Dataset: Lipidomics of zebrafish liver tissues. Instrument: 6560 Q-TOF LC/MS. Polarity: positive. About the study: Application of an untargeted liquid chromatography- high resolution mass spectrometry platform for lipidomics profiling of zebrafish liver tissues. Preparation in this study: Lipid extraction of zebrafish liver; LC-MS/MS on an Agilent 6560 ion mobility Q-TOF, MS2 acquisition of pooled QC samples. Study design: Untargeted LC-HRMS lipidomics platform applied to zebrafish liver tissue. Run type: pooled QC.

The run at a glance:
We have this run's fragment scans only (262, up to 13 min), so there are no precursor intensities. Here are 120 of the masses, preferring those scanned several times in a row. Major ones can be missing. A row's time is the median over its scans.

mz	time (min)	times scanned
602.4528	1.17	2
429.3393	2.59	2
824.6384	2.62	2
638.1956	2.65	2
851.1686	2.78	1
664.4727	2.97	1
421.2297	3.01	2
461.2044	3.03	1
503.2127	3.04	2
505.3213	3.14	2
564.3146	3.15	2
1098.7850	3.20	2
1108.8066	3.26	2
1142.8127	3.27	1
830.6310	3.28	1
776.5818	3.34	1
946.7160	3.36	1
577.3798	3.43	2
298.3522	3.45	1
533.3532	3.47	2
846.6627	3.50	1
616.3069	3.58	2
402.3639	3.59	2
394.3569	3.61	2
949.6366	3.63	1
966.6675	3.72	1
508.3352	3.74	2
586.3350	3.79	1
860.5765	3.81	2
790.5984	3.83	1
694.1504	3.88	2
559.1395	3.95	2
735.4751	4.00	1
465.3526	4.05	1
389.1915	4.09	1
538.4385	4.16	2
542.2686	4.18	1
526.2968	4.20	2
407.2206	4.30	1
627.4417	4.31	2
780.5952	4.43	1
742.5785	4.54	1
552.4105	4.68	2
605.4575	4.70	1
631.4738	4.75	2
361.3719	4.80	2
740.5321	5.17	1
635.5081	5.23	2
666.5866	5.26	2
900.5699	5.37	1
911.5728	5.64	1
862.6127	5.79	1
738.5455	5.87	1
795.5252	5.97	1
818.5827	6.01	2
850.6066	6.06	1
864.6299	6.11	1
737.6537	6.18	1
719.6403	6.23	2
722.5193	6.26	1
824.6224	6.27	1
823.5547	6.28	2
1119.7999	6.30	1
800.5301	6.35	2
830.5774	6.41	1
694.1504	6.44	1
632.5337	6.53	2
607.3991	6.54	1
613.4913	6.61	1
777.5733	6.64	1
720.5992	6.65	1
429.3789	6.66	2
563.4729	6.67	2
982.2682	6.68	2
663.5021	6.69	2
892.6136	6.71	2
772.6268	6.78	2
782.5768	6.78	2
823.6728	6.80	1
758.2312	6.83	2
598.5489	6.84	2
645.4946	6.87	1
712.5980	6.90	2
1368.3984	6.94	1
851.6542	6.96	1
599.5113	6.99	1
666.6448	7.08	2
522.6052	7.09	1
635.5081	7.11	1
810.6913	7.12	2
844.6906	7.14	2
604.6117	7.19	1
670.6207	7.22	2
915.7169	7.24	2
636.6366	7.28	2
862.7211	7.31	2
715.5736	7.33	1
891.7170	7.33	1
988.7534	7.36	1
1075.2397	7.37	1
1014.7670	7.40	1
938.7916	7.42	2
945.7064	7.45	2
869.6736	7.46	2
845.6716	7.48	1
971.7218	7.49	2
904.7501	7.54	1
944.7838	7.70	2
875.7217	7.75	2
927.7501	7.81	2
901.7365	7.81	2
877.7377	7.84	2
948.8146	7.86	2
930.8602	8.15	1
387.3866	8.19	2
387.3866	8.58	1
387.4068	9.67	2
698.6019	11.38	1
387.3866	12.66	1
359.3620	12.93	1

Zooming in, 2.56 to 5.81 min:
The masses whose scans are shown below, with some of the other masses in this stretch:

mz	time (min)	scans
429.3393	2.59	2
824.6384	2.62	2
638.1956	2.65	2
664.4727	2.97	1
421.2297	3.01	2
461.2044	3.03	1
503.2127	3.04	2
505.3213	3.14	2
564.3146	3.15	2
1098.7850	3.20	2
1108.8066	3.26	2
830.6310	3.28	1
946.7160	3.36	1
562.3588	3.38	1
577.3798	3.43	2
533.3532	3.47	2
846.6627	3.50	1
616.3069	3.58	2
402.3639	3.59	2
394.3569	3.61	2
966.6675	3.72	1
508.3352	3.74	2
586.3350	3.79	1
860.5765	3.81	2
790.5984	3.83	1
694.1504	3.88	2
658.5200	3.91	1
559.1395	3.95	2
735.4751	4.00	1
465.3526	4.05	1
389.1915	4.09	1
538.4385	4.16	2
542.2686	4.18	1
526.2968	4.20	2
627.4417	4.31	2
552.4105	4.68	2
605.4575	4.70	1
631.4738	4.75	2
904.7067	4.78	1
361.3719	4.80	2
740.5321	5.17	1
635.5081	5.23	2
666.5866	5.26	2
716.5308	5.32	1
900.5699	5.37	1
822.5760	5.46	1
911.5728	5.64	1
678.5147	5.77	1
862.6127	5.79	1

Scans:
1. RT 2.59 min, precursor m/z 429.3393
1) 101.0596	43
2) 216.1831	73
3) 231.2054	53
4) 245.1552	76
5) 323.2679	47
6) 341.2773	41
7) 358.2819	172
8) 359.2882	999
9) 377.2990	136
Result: Best ion formula, uncertain: C28H45O3+. Some main peaks are unassigned, so the spectrum may be mixed.

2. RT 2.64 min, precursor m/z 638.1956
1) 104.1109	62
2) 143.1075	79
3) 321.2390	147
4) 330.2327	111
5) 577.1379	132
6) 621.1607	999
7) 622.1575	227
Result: Best ion formula, uncertain: C32H32NO13+. (p = 0.52).
Peaks: 143.1075 = C8H15O2+; 621.1607 = C32H29O13+ (NH3 lost); 622.1575 = C31H28NO13+ (CH4 lost)

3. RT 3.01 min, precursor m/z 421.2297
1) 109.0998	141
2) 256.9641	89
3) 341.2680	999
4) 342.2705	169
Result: Best ion formula, uncertain: C20H37O7S+. (p = 0.51).
Peaks: 341.2680 = C20H37O4+ (SO3 lost)

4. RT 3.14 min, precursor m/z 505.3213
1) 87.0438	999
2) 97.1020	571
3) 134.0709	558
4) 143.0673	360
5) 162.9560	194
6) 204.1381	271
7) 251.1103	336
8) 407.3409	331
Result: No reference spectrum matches. No formula scored well. Mass differences fit H3PO4 to 407.3409. By mass alone: 97.1020 C7H13+, 87.0438 C4H7O2+.

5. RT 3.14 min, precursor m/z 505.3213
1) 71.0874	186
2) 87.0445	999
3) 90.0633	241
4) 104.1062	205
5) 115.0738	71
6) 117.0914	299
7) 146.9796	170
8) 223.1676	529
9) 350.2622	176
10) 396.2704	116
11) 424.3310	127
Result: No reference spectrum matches. No formula scored well. By mass alone: 117.0914 C6H13O2+, 104.1062 C5H14NO+, 87.0445 C4H7O2+. Commonly read as 104.1062 (choline), though other structures fit.

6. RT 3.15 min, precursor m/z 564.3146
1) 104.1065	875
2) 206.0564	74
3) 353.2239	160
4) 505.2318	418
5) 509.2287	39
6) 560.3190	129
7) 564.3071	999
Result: Best ion formula, uncertain: C30H47NO7P+. (p = 0.75).
Peaks: 104.1065 = C5H14NO+; 206.0564 = C7H13NO4P+; 505.2318 = C27H38O7P+ (C3H9N lost); 564.3071 = C30H47NO7P+ precursor

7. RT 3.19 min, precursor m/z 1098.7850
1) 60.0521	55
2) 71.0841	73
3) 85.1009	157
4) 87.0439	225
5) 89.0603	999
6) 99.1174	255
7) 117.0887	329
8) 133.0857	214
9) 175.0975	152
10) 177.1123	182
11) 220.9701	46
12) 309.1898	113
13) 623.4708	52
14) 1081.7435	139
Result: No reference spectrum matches. No formula scored well. Mass differences fit NH3 to 1081.7435. By mass alone: 99.1174 C7H15+, 89.0603 C4H9O2+, 87.0439 C4H7O2+, 85.1009 C6H13+. Commonly read as 89.0603 (polyethylene glycol unit), though other structures fit.

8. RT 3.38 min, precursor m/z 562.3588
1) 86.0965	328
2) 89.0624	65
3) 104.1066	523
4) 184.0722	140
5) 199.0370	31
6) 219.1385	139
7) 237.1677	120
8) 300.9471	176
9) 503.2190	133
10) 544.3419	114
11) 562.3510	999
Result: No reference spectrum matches. No formula scored well. Mass differences fit H2O to 544.3419. By mass alone: 104.1066 C5H14NO+, 86.0965 C5H12N+. Commonly read as 104.1066 (choline), though other structures fit.

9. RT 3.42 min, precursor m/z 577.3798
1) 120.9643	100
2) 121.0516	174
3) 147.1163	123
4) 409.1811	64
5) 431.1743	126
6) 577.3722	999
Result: Best ion formula, uncertain: C34H49N4O4+. (p = 0.60).
Peaks: 121.0516 = C5H5N4+; 147.1163 = C11H15+; 577.3722 = C34H49N4O4+ precursor

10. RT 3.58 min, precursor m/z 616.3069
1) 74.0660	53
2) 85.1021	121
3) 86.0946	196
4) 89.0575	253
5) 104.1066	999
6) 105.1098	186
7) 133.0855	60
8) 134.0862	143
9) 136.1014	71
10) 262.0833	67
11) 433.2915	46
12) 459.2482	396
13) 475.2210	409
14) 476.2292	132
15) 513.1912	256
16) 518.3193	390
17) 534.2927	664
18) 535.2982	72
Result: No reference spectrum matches. No formula scored well. By mass alone: 104.1066 C5H14NO+, 85.1021 C6H13+. Commonly read as 104.1066 (choline), though other structures fit.

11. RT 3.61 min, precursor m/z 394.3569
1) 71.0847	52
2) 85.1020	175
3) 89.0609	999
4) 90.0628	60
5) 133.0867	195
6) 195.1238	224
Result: Ion C21H48NO5+, likely [M+NH4]+ of C21H44O5; structure open.

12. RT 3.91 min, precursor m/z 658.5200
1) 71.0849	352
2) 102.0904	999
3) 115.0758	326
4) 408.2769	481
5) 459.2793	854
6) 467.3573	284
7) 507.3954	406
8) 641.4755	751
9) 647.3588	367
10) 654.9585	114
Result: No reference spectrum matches. No formula scored well. By mass alone: 115.0758 C6H11O2+, 71.0849 C5H11+.

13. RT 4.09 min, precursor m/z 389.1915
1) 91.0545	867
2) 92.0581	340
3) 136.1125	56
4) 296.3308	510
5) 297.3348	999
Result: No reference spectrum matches. No formula scored well. By mass alone: 136.1125 C9H14N+, 91.0545 C7H7+. Commonly read as 91.0545 (benzyl or tropylium), though other structures fit.

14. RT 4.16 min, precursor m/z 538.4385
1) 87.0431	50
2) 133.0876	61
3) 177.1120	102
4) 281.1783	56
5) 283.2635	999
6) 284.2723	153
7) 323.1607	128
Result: Likely CCCCCCCCCCCCCCCC(=O)OCCOCCOCCOCCOCCOCCO or a close isomer (C28H56O8, [M+NH4]+). (p = 0.70).
Peaks: 87.0431 = C4H7O2+; 283.2635 = C18H35O2+

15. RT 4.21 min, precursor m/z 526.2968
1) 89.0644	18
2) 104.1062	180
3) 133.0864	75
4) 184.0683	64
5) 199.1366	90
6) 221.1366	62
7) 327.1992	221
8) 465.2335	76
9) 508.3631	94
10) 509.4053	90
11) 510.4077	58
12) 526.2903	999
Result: Best ion formula, uncertain: C27H45NO7P+. This spectrum alone may not be enough to confirm it. (p = 0.55).
Peaks: 104.1062 = C5H14NO+; 199.1366 = C14H17N+•; 327.1992 = C24H25N+•; 526.2903 = C27H45NO7P+ precursor

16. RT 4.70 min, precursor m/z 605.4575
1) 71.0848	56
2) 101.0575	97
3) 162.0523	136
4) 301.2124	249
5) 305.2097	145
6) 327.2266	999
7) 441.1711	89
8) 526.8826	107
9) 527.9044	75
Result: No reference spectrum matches. Ranked ion formulas (unconfirmed): C35H61N2O6+ 0.21. By mass alone: 71.0848 C5H11+.

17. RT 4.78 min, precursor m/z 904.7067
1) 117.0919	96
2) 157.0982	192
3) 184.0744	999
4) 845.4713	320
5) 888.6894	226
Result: Probably PS 44:0, C50H98NO10P, as [M+H]+. (p = 0.73).
Peaks: 117.0919 = C6H13O2+

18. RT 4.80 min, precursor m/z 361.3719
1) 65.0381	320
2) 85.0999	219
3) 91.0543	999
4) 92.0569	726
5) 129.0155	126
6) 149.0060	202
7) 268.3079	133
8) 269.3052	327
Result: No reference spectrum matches. No formula scored well. By mass alone: 91.0543 C7H7+, 65.0381 C5H5+. Commonly read as 91.0543 (benzyl or tropylium), though other structures fit.

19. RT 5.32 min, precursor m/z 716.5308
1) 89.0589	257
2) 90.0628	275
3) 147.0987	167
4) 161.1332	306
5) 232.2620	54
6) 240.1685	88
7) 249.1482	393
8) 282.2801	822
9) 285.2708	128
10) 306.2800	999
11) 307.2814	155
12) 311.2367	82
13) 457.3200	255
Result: Tentatively LNAPE 16:0/N-18:2, CCCCCC=CCC=CCCCCCCCC(=O)NCCOP(=O)(O)OCC(O)COC(=O)CCCCCCCCCCCCCCC or a related isomer (C39H74NO8P, [M+H]+). (p = 0.53).
Possible structures for C39H74NO8P [M+H]+ (probability): 0.38 LNAPE 16:0/N-18:2, CCCCCC=CCC=CCCCCCCCC(=O)NCCOP(=O)(O)OCC(O)COC(=O)CCCCCCCCCCCCCCC; 0.04 CCCCCC=CCC=CCCCCCCCC(=O)OCC(O)COP(=O)(O)OCCNC(=O)CCCCCCCCCCCCCCC; 0.58 none of these
Peaks: 161.1332 = C12H17+; 249.1482 = C15H21O3+; 282.2801 = C18H36NO+; 306.2800 = C20H36NO+; 311.2367 = C22H31O+

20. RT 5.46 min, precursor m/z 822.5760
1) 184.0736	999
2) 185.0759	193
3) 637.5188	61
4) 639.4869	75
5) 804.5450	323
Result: Probably PC 38:6;O, C46H80NO9P, as [M+H]+. (p = 0.87).
Peaks: 184.0736 = C5H15NO4P+; 639.4869 = C41H68O3P+

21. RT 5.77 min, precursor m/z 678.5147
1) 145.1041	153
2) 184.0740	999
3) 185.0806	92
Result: Ion C36H73NO8P+, likely [M+H]+ of C36H72NO8P; structure open. (p = 0.90).
Peaks: 184.0740 = C5H15NO4P+; 185.0806 = C9H13O4+

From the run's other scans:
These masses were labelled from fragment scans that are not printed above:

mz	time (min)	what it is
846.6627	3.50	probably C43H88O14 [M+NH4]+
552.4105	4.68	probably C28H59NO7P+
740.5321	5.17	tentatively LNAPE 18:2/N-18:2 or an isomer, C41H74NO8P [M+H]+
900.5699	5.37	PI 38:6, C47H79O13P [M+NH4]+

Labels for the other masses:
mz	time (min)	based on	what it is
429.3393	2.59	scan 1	tentatively C28H45O3+ (the spectrum may be mixed)
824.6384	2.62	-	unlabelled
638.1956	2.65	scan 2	tentatively C32H32NO13+
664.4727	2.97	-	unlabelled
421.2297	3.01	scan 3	tentatively C20H37O7S+
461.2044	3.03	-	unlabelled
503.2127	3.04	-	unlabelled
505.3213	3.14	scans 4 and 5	unlabelled
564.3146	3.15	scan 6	tentatively C30H47NO7P+
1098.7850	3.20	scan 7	unlabelled
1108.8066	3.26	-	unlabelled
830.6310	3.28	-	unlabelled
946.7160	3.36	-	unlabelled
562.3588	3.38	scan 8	unlabelled
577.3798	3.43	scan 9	tentatively C34H49N4O4+
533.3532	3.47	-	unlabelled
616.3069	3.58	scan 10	unlabelled
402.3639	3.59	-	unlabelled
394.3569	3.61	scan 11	probably C21H44O5 [M+NH4]+
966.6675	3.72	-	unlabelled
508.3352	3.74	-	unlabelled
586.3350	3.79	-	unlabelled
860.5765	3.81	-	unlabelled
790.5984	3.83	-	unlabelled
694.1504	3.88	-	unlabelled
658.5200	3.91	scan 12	unlabelled
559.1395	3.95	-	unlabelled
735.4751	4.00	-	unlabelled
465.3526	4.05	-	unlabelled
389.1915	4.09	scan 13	unlabelled
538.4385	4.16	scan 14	likely CCCCCCCCCCCCCCCC(=O)OCCOCCOCCOCCOCCOCCO or an isomer, C28H56O8 [M+NH4]+, usually a lab contaminant
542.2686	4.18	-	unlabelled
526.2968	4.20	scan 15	tentatively C27H45NO7P+
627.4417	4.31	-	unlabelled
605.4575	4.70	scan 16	unlabelled
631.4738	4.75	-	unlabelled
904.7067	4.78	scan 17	likely PS 44:0, C50H98NO10P [M+H]+
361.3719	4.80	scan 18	unlabelled
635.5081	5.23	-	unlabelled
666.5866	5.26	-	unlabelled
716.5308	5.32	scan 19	tentatively LNAPE 16:0/N-18:2 or an isomer, C39H74NO8P [M+H]+
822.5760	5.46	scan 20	likely PC 38:6;O, C46H80NO9P [M+H]+
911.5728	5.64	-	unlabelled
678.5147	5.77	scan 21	probably C36H72NO8P [M+H]+
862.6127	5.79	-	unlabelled